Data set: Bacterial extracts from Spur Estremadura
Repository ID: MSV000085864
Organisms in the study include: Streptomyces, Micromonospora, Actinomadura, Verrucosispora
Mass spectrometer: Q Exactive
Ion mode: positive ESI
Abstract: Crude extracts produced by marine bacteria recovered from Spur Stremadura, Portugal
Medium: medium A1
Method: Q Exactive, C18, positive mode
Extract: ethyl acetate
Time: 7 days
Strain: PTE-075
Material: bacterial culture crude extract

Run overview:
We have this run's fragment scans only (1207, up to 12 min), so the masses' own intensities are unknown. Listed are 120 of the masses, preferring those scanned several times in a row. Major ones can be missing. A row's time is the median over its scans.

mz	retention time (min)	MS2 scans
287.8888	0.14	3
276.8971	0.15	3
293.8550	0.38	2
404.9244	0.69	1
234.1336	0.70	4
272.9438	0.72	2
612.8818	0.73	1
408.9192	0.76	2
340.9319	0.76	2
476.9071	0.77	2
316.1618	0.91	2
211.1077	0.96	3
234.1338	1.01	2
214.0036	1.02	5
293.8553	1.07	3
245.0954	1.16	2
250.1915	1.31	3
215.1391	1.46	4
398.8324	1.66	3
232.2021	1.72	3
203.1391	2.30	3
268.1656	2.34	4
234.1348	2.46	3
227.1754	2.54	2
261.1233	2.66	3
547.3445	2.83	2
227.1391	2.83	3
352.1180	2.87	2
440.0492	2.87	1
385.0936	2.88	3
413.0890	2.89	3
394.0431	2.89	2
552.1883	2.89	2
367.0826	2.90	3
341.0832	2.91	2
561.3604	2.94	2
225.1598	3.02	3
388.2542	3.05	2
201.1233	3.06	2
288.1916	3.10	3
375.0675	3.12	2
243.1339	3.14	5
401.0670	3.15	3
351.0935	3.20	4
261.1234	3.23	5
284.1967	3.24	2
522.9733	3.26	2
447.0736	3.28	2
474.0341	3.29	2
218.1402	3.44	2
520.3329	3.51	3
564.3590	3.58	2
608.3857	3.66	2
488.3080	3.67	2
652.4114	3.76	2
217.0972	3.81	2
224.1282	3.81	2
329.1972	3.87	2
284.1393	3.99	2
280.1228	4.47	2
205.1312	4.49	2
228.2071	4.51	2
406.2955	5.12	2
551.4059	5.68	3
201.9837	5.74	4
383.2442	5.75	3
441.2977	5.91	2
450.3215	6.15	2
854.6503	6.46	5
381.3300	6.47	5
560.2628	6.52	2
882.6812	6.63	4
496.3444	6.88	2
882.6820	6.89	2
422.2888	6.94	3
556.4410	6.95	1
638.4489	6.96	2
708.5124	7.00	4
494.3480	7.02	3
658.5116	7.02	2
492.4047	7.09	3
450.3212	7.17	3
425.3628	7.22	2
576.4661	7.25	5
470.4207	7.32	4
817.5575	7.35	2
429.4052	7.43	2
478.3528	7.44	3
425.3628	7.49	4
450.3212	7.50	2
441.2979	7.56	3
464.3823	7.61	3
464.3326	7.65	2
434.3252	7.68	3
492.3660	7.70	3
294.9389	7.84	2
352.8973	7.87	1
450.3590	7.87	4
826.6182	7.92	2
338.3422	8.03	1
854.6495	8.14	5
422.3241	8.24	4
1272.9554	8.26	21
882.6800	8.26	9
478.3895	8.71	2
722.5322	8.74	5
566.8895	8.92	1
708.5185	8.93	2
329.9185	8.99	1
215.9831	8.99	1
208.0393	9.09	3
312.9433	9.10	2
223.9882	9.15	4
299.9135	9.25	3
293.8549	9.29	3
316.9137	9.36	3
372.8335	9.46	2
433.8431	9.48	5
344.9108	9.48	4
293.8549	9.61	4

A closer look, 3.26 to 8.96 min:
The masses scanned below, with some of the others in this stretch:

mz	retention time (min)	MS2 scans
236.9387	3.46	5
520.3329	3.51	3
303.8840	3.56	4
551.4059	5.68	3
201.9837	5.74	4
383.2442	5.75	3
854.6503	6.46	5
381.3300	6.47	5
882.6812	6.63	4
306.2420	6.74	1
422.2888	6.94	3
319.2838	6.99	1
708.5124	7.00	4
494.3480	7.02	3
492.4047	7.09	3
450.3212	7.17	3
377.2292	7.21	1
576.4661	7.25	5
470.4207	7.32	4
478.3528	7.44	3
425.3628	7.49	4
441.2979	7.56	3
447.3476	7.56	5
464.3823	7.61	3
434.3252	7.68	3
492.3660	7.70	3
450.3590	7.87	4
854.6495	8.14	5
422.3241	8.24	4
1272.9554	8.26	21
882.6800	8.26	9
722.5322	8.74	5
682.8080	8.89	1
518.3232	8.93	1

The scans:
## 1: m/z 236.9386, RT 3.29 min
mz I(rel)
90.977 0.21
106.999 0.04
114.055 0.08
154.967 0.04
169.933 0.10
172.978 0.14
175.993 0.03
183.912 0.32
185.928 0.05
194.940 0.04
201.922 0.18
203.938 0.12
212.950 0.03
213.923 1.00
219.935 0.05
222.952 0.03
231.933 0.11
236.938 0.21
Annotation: Reads as inorganic or metal-containing ion. (p = 0.80)

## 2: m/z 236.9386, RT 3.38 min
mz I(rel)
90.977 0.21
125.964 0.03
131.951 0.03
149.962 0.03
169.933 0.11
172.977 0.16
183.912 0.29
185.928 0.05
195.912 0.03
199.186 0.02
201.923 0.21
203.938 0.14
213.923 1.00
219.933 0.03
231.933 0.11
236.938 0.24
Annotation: Reads as inorganic or metal-containing ion. (p = 0.80)

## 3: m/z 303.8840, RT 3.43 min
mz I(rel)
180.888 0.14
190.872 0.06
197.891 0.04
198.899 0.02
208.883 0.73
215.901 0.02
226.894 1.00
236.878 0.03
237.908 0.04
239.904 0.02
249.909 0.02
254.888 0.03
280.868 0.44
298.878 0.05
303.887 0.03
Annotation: Reads as inorganic or metal-containing ion. (p = 0.80)

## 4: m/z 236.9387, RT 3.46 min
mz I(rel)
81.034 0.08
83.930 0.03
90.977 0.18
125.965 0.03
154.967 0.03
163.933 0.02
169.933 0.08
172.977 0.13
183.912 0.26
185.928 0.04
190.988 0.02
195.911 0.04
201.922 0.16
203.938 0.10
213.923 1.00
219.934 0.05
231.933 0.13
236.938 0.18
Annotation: Reads as inorganic or metal-containing ion. (p = 0.80)

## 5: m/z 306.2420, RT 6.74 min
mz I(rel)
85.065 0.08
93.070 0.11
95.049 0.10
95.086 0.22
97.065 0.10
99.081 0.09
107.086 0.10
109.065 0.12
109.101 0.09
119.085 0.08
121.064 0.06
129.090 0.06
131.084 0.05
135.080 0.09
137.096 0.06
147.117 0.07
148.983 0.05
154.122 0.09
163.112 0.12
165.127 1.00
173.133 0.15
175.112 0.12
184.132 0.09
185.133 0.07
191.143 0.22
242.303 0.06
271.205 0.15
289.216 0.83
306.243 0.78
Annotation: Ion formula probably C19H32NO2+. (p = 0.90).
Annotated peaks:
  85.065 C5H9O+
  93.070 C7H9+
  95.049 C6H7O+
  95.086 C7H11+
  97.065 C6H9O+
  99.081 C6H11O+
  107.086 C8H11+
  109.065 C7H9O+
  109.101 C8H13+
  119.085 C9H11+
  121.064 C8H9O+
  135.080 C9H11O+
  137.096 C9H13O+
  147.117 C11H15+
  154.122 C9H16NO+
  163.112 C11H15O+
  165.127 C11H17O+
  173.133 C13H17+
  175.112 C12H15O+
  184.132 C10H18NO2+
  191.143 C13H19O+
  289.216 C19H29O2+
  306.243 C19H32NO2+ (precursor)

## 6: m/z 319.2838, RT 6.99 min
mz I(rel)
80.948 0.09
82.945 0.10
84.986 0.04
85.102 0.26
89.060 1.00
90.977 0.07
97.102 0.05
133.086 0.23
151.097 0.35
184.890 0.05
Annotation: Likely Triethylene Glycol Monododecyl Ether, CCCCCCCCCCCCOCCOCCOCCO or a close isomer (C18H38O4, [M+H]+). (p = 0.77).
Annotated peaks:
  85.102 C6H13+
  97.102 C7H13+
  151.097 C6H15O4+

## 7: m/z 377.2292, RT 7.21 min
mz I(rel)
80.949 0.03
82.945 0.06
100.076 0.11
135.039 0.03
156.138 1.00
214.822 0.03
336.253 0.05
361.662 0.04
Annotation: Low-mass fragments fit 156.138 C9H18NO+, 100.076 C5H10NO+.

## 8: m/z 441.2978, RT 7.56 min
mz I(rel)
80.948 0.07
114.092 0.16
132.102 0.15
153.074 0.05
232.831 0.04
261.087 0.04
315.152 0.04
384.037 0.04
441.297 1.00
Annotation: Ion formula probably C26H42NaO4+. This scan alone may not settle the call.

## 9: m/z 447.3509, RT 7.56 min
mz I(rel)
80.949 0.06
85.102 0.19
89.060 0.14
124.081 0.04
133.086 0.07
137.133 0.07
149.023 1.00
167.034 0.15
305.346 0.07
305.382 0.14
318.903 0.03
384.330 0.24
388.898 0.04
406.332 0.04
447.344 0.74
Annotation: Low-mass fragments fit 137.133 C10H17+, 133.086 C6H13O3+.

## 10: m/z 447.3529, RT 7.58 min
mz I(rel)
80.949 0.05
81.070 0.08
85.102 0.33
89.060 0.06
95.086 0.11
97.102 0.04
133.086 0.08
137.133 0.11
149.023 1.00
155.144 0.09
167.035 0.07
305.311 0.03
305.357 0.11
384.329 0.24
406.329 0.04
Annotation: Low-mass fragments fit 155.144 C10H19O+, 137.133 C10H17+, 133.086 C6H13O3+, 95.086 C7H11+, 89.060 C4H9O2+, 81.070 C6H9+.

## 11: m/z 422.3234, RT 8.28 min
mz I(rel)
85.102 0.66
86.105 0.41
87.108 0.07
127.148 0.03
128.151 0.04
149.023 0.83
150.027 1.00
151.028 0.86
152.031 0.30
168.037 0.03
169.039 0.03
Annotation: Low-mass fragments fit 149.023 C8H5O3+, 85.102 C6H13+. Often a marker: 149.023 (phthalate); isomers are possible.

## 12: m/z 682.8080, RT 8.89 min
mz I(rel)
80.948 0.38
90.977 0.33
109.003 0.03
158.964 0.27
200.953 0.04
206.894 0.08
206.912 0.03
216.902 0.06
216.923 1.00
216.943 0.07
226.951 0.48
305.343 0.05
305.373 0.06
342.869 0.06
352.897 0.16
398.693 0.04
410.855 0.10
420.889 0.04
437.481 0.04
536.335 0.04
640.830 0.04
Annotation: Reads as inorganic or metal-containing ion. (p = 0.80)

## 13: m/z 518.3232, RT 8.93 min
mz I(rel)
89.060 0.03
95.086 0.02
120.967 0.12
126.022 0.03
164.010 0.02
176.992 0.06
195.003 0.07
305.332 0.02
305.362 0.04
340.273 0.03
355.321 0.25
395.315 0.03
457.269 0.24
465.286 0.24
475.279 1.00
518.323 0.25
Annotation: Tentatively the lipid LPE 19:0 (C24H50NO7P, [M+Na]+). (p = 0.62).
Annotated peaks:
  176.992 C3H7NaO5P+
  195.003 C3H9NaO6P+
  355.321 C22H43O3+
  457.269 C22H43NaO6P+
  475.279 C22H45NaO7P+
  518.323 C24H50NNaO7P+ (precursor)

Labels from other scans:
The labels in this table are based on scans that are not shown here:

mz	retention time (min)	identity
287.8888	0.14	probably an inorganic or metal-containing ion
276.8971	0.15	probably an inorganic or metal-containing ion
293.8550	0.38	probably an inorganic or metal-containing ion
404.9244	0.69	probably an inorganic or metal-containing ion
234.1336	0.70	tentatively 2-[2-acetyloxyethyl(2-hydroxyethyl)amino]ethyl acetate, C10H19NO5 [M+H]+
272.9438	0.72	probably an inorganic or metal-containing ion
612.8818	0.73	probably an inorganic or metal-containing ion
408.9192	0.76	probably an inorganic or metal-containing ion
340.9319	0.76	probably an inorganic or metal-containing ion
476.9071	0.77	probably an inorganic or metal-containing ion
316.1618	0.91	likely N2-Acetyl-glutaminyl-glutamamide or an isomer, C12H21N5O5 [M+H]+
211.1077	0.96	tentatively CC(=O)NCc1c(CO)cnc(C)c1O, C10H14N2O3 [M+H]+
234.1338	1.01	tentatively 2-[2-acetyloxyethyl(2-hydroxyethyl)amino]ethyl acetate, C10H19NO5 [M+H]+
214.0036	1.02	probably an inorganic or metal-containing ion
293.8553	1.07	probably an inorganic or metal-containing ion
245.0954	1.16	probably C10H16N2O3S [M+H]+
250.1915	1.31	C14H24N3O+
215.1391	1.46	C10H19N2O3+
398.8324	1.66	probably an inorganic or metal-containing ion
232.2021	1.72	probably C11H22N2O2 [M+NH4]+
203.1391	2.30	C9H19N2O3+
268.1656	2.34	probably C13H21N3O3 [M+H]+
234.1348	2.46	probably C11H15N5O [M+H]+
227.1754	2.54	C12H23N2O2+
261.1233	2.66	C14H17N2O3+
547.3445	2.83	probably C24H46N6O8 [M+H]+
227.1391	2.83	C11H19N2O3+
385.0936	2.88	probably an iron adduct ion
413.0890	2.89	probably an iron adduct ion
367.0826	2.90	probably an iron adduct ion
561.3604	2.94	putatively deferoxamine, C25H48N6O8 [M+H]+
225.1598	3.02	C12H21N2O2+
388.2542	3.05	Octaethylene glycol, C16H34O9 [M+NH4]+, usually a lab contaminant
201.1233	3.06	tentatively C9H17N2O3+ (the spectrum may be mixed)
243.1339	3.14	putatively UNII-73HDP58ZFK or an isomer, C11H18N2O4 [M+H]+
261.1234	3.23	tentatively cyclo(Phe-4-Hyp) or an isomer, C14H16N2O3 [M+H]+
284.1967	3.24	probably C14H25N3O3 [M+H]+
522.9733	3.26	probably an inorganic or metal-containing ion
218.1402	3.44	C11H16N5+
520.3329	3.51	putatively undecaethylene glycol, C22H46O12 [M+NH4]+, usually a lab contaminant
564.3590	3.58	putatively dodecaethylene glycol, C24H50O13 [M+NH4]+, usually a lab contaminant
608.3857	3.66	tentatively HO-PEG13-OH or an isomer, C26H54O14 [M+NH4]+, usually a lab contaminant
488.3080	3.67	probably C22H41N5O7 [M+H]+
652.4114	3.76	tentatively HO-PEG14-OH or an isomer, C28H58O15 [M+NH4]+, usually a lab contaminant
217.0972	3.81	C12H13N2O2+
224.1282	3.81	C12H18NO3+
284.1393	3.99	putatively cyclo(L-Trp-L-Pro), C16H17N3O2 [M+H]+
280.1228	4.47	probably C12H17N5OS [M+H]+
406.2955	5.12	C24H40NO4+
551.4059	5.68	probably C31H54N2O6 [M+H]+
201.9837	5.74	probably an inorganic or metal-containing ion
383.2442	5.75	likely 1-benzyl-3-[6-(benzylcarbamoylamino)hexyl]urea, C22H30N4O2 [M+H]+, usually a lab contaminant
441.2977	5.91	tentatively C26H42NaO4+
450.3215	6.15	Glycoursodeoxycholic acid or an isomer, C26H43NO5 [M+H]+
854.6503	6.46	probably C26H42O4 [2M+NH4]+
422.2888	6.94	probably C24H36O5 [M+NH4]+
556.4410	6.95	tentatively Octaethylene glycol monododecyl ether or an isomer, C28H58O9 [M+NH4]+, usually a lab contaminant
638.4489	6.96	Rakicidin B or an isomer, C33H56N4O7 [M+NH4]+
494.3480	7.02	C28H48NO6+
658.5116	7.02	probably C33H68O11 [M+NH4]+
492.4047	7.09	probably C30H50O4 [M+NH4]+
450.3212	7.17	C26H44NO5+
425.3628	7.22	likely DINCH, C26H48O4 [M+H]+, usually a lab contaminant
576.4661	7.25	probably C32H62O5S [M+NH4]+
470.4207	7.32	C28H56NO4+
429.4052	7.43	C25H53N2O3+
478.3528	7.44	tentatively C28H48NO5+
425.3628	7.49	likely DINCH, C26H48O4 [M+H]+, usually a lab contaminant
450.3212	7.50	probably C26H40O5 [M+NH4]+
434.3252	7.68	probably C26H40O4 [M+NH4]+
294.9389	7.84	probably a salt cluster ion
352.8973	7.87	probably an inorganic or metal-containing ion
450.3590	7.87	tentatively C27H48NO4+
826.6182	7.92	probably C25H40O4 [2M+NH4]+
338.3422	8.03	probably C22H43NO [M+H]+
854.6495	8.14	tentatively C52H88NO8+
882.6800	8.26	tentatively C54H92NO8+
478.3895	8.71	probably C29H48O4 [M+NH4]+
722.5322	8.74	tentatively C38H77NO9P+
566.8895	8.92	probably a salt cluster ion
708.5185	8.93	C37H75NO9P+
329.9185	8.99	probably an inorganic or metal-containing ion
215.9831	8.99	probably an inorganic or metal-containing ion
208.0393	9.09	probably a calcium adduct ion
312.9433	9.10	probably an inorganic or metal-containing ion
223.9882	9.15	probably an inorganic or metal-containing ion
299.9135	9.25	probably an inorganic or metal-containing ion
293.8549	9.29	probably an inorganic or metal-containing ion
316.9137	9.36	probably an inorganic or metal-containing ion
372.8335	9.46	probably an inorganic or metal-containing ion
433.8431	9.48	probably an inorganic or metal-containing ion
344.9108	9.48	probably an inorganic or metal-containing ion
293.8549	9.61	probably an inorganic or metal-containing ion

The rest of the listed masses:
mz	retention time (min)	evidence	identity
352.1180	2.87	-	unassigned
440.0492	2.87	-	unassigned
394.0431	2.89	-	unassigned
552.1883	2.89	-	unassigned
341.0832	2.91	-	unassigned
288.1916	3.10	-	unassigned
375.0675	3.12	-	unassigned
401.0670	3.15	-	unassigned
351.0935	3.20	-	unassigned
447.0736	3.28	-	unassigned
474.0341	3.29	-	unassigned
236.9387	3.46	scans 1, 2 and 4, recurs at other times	probably an inorganic or metal-containing ion (perhaps background, or a peak's tail)
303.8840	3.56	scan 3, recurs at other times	probably an inorganic or metal-containing ion (perhaps background, or a peak's tail)
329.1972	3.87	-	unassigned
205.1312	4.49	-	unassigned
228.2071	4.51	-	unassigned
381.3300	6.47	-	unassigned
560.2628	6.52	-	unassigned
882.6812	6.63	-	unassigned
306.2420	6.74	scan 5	tentatively C19H32NO2+
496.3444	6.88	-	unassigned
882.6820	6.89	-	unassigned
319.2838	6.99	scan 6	likely Triethylene Glycol Monododecyl Ether or an isomer, C18H38O4 [M+H]+, usually a lab contaminant
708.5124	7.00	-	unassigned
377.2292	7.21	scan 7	unassigned
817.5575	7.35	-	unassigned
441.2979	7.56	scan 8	tentatively C26H42NaO4+
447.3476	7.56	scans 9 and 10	unassigned
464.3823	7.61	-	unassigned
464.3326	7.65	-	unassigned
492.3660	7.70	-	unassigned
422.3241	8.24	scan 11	unassigned
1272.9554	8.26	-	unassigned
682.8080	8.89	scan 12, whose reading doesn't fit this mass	unassigned
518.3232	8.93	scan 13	tentatively LPE 19:0, C24H50NO7P [M+Na]+